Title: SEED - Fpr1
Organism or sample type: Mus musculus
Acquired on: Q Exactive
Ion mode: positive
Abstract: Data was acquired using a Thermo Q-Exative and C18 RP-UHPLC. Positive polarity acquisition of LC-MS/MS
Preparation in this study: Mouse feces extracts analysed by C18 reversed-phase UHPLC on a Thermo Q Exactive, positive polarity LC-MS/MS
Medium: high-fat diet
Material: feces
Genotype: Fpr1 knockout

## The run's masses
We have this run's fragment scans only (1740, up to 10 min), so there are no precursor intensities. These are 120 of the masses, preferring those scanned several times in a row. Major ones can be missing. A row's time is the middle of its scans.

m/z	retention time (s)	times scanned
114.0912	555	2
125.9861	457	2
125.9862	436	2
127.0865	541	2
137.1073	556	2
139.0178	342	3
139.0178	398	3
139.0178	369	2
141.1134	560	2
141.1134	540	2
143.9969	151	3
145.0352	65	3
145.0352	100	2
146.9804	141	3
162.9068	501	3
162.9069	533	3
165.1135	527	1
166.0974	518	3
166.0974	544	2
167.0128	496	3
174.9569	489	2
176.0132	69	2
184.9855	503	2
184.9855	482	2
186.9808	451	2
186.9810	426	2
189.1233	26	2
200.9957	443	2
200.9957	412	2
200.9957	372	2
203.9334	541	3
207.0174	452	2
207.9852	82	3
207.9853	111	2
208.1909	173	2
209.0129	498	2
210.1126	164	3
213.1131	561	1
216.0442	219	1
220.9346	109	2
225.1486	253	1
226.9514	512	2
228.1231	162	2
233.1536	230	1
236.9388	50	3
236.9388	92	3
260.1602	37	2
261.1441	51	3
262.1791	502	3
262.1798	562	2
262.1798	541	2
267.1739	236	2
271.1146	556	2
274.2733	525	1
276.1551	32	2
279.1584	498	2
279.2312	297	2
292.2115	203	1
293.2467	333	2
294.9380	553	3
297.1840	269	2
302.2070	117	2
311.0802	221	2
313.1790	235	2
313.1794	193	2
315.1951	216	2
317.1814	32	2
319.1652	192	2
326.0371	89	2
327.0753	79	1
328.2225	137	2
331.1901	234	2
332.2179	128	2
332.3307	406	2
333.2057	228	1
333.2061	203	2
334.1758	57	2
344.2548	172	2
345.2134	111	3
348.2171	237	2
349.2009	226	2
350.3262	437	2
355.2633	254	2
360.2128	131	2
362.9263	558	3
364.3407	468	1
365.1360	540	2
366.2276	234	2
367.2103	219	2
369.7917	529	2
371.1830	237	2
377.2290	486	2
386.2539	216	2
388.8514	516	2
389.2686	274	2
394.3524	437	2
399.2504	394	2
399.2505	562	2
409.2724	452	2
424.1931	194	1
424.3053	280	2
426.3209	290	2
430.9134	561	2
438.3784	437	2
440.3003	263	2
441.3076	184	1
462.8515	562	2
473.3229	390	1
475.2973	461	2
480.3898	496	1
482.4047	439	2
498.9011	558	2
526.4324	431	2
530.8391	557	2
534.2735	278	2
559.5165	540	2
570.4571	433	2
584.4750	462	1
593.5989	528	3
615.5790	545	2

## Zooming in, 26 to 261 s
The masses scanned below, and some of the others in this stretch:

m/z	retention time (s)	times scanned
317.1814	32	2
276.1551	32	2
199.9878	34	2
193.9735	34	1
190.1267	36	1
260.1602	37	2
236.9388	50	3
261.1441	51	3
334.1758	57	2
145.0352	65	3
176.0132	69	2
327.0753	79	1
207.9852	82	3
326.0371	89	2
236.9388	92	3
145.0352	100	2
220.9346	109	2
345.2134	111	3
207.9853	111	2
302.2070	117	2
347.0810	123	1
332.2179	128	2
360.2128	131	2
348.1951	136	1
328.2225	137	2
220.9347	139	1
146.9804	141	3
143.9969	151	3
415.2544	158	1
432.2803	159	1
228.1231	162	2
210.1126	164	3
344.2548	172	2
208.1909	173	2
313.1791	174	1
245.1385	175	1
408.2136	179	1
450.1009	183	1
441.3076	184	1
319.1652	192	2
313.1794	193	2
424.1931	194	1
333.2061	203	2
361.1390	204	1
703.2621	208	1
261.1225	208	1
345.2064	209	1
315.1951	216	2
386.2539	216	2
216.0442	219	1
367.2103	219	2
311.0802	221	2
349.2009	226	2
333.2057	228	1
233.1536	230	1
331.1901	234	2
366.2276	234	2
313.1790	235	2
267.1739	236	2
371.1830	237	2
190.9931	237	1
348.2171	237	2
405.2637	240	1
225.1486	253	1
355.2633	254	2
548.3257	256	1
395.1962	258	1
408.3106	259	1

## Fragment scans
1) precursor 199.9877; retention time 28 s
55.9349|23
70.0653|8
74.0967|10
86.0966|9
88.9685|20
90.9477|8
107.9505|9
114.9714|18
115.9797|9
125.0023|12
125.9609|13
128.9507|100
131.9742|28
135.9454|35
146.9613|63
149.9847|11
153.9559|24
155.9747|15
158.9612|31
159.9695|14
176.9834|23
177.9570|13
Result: Likely inorganic or metal-containing ion. Confidence 0.80.

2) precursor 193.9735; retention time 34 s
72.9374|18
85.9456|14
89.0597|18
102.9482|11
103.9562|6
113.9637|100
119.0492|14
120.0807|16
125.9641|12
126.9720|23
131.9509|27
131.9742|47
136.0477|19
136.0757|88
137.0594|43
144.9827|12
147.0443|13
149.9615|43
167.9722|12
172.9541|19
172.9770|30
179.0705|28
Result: Likely inorganic or metal-containing ion. Confidence 0.80.

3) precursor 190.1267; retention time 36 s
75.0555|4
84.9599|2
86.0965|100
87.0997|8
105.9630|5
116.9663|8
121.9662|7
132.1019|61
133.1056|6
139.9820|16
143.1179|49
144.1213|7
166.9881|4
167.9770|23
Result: Ion C8H17N2O3+, likely [M+H]+ of C8H16N2O3; structure open. The selected precursor is its M+1 isotope peak. Confidence 0.93.

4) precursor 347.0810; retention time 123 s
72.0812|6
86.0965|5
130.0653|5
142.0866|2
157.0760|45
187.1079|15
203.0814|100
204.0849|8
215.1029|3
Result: Formula candidates: C15H15N4O4S+ 0.80. The first would be C15H14N4O4S as [M+H]+. If C15H15N4O4S+: assigned product ions: 203.0814 C11H11N2O2+, 157.0760 C10H9N2+.

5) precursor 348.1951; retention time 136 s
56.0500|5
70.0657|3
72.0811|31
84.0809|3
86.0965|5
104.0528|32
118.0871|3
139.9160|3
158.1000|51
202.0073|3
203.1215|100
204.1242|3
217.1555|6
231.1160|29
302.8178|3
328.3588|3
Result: [M+H]+ of C15H29N3O4S; a weak lead is Met-Val-Val, CSCCC(N)C(=O)NC(C(=O)NC(C(=O)O)C(C)C)C(C)C or something close to it. Confidence 0.64.

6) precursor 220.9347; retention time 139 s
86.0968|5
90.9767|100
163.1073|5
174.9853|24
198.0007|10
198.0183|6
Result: Unassigned.

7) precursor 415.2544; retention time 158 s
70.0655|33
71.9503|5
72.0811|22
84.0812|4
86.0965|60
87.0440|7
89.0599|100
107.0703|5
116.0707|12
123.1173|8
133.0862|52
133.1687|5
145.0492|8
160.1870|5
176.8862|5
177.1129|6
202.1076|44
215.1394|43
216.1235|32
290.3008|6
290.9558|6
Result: Formula candidates: C19H35N4O6+ 0.23. Low-mass fragments fit 133.0862 C6H13O3+, 89.0599 C4H9O2+, 86.0965 C5H12N+, 72.0811 C4H10N+, 70.0655 C4H8N+. Often a marker: 133.0862 (polyethylene glycol unit), 89.0599 (polyethylene glycol unit), 86.0965 (leucine or isoleucine immonium); isomers are possible.

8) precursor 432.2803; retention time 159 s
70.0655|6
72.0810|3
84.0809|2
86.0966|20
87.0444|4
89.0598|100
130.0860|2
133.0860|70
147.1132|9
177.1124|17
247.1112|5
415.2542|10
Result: Assigned ions: 415.2542 C18H39O10+, 177.1124 C8H17O4+, 133.0860 C6H13O3+, 89.0598 C4H9O2+. [M+NH4]+ of C18H38O10, probably Nonaethylene glycol, OCCOCCOCCOCCOCCOCCOCCOCCOCCO. Confidence 0.85.
Candidates for C18H38O10 [M+NH4]+, with the chance of each: Nonaethylene glycol, OCCOCCOCCOCCOCCOCCOCCOCCOCCO (0.85); none of these (0.15)

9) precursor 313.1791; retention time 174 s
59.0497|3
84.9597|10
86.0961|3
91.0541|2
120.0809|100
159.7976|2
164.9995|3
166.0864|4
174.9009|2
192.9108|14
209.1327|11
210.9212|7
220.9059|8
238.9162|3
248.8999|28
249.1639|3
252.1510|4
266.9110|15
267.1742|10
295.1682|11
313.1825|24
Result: Mass differences fit H2O to 295.1682, CH2O2 to 267.1742. Low-mass fragments fit 120.0809 C8H10N+. Often a marker: 120.0809 (phenylalanine immonium); isomers are possible.

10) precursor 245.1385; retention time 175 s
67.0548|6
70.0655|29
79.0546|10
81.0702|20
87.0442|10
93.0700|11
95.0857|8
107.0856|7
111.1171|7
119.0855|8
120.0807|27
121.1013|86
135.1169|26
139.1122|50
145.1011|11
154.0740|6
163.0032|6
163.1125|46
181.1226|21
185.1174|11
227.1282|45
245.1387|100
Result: Mass differences fit H2O to 227.1282, C2H4O2 to 185.1174, CH2O2 + H2O to 181.1226. Low-mass fragments fit 139.1122 C9H15O+, 135.1169 C10H15+, 121.1013 C9H13+, 120.0807 C8H10N+, 70.0655 C4H8N+. Often a marker: 120.0807 (phenylalanine immonium), 70.0655 (proline immonium); isomers are possible.

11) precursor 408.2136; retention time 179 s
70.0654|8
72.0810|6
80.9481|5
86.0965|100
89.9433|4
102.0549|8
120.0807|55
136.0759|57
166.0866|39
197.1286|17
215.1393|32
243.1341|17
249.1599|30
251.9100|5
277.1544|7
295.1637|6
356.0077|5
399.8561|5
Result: Fragment formulas: 166.0866 C9H12NO2+, 136.0759 C8H10NO+, 120.0807 C8H10N+, 86.0965 C5H12N+. [M+H]+ of C20H29N3O6; a weak lead is Glu-Ile-Phe, CCC(C)C(NC(=O)C(N)CCC(=O)O)C(=O)NC(Cc1ccccc1)C(=O)O or something close to it. Confidence 0.52.
Candidates for C20H29N3O6 [M+H]+, with the chance of each: Glu-Ile-Phe, CCC(C)C(NC(=O)C(N)CCC(=O)O)C(=O)NC(Cc1ccccc1)C(=O)O (0.14); Glu-Leu-Phe, CC(C)CC(NC(=O)C(N)CCC(=O)O)C(=O)NC(Cc1ccccc1)C(=O)O (0.03); none of these (0.83)

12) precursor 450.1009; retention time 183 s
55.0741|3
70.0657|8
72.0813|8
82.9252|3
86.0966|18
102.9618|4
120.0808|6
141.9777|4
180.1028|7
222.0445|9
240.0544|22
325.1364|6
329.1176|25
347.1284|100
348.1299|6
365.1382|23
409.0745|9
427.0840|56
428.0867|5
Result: Low-mass fragments fit 120.0808 C8H10N+, 86.0966 C5H12N+, 72.0813 C4H10N+, 70.0657 C4H8N+. Often a marker: 86.0966 (leucine or isoleucine immonium); isomers are possible.

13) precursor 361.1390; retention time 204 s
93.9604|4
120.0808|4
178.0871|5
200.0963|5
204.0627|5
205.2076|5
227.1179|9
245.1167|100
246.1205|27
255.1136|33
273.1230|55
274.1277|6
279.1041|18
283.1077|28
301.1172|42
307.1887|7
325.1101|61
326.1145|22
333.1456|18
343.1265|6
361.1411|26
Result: Fragment formulas: 301.1172 C16H17N2O4+, 273.1230 C15H17N2O3+, 255.1136 C15H15N2O2+, 245.1167 C15H17O3+. Tentative composition C18H21N2O6+. Confidence 0.86.

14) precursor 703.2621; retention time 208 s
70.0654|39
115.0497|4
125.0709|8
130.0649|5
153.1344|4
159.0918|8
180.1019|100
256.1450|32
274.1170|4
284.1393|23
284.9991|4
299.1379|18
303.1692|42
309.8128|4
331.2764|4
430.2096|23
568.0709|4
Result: Low-mass fragments fit 159.0918 C10H11N2+, 125.0709 C6H9N2O+, 70.0654 C4H8N+. Often a marker: 70.0654 (proline immonium); isomers are possible.

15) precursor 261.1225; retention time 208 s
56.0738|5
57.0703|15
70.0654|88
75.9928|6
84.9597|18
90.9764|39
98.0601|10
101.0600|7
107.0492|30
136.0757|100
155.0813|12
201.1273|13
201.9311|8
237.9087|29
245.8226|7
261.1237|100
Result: Peaks explained: 155.0813 C7H11N2O2+, 136.0757 C8H10NO+, 107.0492 C7H7O+, 98.0601 C5H8NO+, 70.0654 C4H8N+, 57.0703 C4H9+. [M+H]+ of C14H16N2O3; probably cyclo(tyrosyl-prolyl), O=C1NC(Cc2ccc(O)cc2)C(=O)N2CCCC12 or a near isomer. Confidence 0.90.

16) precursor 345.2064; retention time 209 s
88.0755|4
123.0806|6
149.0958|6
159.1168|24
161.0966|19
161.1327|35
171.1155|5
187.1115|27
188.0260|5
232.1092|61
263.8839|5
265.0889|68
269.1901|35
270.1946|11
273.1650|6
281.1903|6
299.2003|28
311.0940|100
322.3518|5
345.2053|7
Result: Mass differences fit CH2O2 to 299.2003. Low-mass fragments fit 161.1327 C12H17+, 159.1168 C12H15+, 149.0958 C10H13O+, 123.0806 C8H11O+.

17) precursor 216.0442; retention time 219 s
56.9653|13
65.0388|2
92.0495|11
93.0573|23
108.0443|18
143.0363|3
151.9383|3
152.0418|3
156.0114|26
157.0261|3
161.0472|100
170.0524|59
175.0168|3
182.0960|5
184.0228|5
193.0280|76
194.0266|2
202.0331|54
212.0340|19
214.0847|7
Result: Low-mass fragments fit 108.0443 C6H6NO+, 92.0495 C6H6N+.

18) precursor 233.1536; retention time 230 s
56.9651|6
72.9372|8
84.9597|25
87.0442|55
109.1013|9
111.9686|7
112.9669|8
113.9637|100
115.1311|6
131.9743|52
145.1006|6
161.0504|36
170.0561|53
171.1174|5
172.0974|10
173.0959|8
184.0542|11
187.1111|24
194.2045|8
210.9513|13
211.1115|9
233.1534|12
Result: Tentative composition C15H21O2+. Much of the strong signal is not assigned to this ion.

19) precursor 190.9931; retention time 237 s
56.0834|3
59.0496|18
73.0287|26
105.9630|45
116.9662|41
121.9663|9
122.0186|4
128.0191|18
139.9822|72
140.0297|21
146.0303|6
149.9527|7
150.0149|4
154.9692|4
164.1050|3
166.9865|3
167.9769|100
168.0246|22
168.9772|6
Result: Likely inorganic or metal-containing ion. Confidence 0.80.

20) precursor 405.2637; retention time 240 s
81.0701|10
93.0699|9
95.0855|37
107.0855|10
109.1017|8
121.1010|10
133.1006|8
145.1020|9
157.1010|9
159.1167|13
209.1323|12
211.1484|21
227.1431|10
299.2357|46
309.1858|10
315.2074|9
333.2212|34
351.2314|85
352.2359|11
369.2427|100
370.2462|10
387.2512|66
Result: Assigned product ions: 369.2427 C24H33O3+, 351.2314 C24H31O2+, 333.2212 C24H29O+, 211.1484 C16H19+, 159.1167 C12H15+, 95.0855 C7H11+. Ion C24H37O5+, likely [M+H]+ of C24H36O5; structure open. Confidence 0.82.
Candidates for C24H36O5 [M+H]+, with the chance of each: 12alpha-hydroxy-3,7-diketocholanic acid, CC(CCC(=O)O)C1CCC2C3C(=O)CC4CC(=O)CCC4(C)C3CC(O)C12C (0.15); 3alpha,12alpha-Dihydroxy-6-oxo-5beta-chol-7-en-24-oic Acid, CC(CCC(=O)O)C1CCC2C3=CC(=O)C4CC(O)CCC4(C)C3CC(O)C21C (0.09); 6,7-diketolithocholic acid, CC(CCC(=O)O)C1CCC2C3C(=O)C(=O)C4CC(O)CCC4(C)C3CCC12C (0.04); 3alpha-Hydroxy-1,7-dioxo-5beta-cholan-24-oic Acid, CC(CCC(=O)O)C1CCC2C3C(=O)CC4CC(O)CC(=O)C4(C)C3CCC12C (0.04); 2beta,3beta-Dihydroxy-6-oxo-5alpha-chol-7-en-24-oic acid, CC(CCC(=O)O)C1CCC2C3=CC(=O)C4CC(O)C(O)CC4(C)C3CCC21C (0.03); none of these (0.65)

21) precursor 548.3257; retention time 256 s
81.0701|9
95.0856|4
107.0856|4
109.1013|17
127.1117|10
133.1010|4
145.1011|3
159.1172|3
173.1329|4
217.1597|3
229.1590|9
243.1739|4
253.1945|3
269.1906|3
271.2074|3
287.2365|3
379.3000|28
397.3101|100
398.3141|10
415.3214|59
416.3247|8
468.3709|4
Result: Ion C27H50NO8S+, likely [M+NH4]+ of C27H46O8S; structure open.

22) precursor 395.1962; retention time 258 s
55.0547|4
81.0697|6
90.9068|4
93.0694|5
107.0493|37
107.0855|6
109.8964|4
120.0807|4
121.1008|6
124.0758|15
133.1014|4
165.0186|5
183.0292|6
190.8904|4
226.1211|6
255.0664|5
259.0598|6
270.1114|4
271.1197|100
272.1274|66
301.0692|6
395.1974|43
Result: Fragments: 272.1274 C16H18NO3+, 124.0758 C7H10NO+, 121.1008 C9H13+, 107.0493 C7H7O+. Tentative composition C23H27N2O4+. Confidence 0.59.

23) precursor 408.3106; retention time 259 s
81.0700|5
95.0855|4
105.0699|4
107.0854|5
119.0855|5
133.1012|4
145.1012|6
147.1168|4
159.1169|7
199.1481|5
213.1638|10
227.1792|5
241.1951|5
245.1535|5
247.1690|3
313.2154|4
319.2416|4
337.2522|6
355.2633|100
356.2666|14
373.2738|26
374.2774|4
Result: [M+NH4]+ of C24H38O4; a weak lead is 7alpha-hydroxy-3-oxo-5beta-cholan-24-oate, CC(CCC(=O)O)C1CCC2C3C(O)CC4CC(=O)CCC4(C)C3CCC12C or something close to it. Confidence 0.69.

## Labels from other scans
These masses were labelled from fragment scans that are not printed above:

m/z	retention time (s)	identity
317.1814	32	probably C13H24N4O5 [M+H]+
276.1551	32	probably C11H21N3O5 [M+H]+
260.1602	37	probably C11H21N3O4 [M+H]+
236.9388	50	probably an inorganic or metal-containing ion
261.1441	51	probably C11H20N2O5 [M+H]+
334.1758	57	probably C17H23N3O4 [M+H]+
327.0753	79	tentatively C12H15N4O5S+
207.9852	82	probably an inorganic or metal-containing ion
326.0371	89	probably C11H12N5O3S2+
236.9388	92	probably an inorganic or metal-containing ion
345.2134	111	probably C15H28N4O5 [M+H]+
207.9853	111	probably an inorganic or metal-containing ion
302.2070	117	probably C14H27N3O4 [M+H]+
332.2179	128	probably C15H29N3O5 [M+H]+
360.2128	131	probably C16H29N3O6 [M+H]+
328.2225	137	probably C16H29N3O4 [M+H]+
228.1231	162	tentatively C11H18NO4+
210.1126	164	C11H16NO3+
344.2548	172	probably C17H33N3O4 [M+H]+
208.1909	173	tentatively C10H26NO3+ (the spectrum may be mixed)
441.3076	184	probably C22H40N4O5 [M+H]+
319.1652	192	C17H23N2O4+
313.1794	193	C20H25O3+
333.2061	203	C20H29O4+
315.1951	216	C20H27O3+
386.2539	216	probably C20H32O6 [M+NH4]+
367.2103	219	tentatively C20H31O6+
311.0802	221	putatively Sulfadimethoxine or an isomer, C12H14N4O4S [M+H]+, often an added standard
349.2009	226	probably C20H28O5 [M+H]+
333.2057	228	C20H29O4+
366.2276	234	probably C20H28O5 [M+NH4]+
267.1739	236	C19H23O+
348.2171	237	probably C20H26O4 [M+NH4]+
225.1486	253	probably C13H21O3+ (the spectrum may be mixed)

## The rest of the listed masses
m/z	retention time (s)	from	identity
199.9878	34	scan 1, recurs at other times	probably an inorganic or metal-containing ion (perhaps background, or a peak's tail)
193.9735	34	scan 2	probably an inorganic or metal-containing ion
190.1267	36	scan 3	perhaps an isotope peak of C8H17N2O3+
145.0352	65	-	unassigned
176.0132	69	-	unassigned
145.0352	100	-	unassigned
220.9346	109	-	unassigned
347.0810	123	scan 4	unassigned
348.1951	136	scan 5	tentatively Met-Val-Val or an isomer, C15H29N3O4S [M+H]+
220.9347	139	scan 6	unassigned
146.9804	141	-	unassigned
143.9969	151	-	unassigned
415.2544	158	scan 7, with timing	probably [M+H]+ of the molecule that gives 432.2803 (likely Nonaethylene glycol), usually a lab contaminant
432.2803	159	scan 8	likely Nonaethylene glycol, C18H38O10 [M+NH4]+, usually a lab contaminant
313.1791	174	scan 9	unassigned
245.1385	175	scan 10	unassigned
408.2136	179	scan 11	tentatively Glu-Ile-Phe or an isomer, C20H29N3O6 [M+H]+
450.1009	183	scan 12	unassigned
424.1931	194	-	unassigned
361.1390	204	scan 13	tentatively C18H21N2O6+
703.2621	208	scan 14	unassigned
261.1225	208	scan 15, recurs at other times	likely cyclo(tyrosyl-prolyl) or an isomer, C14H16N2O3 [M+H]+ (perhaps background, or a peak's tail)
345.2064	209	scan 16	unassigned
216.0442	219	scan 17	unassigned
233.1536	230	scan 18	tentatively C15H21O2+ (the spectrum may be mixed)
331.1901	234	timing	probably [M+H-H2O]+ of the molecule that gives 366.2276 (C20H28O5)
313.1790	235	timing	probably [M+H-2H2O]+ of the molecule that gives 366.2276 (C20H28O5)
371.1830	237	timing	probably [M+Na]+ of the molecule that gives 366.2276 (C20H28O5)
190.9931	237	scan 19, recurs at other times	probably an inorganic or metal-containing ion (perhaps background, or a peak's tail)
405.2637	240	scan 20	probably C24H36O5 [M+H]+
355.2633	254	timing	probably [M+H-2H2O]+ of the molecule that gives 408.3106 (tentatively 7alpha-hydroxy-3-oxo-5beta-cholan-24-oate or an isomer)
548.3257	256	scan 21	probably C27H46O8S [M+NH4]+
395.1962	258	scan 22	tentatively C23H27N2O4+
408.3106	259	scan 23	tentatively 7alpha-hydroxy-3-oxo-5beta-cholan-24-oate or an isomer, C24H38O4 [M+NH4]+

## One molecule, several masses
- At 159 s, 2 masses probably come from one molecule, likely Nonaethylene glycol (C18H38O10), usually a lab contaminant: 432.2803 [M+NH4]+ and 415.2544 [M+H]+.
- At 234 s, 4 masses probably come from one molecule, C20H28O5: 366.2276 [M+NH4]+, 371.1830 [M+Na]+, 331.1901 [M+H-H2O]+ and 313.1790 [M+H-2H2O]+.
- At 259 s, 2 masses probably come from one molecule, tentatively 7alpha-hydroxy-3-oxo-5beta-cholan-24-oate or an isomer (C24H38O4): 408.3106 [M+NH4]+ and 355.2633 [M+H-2H2O]+.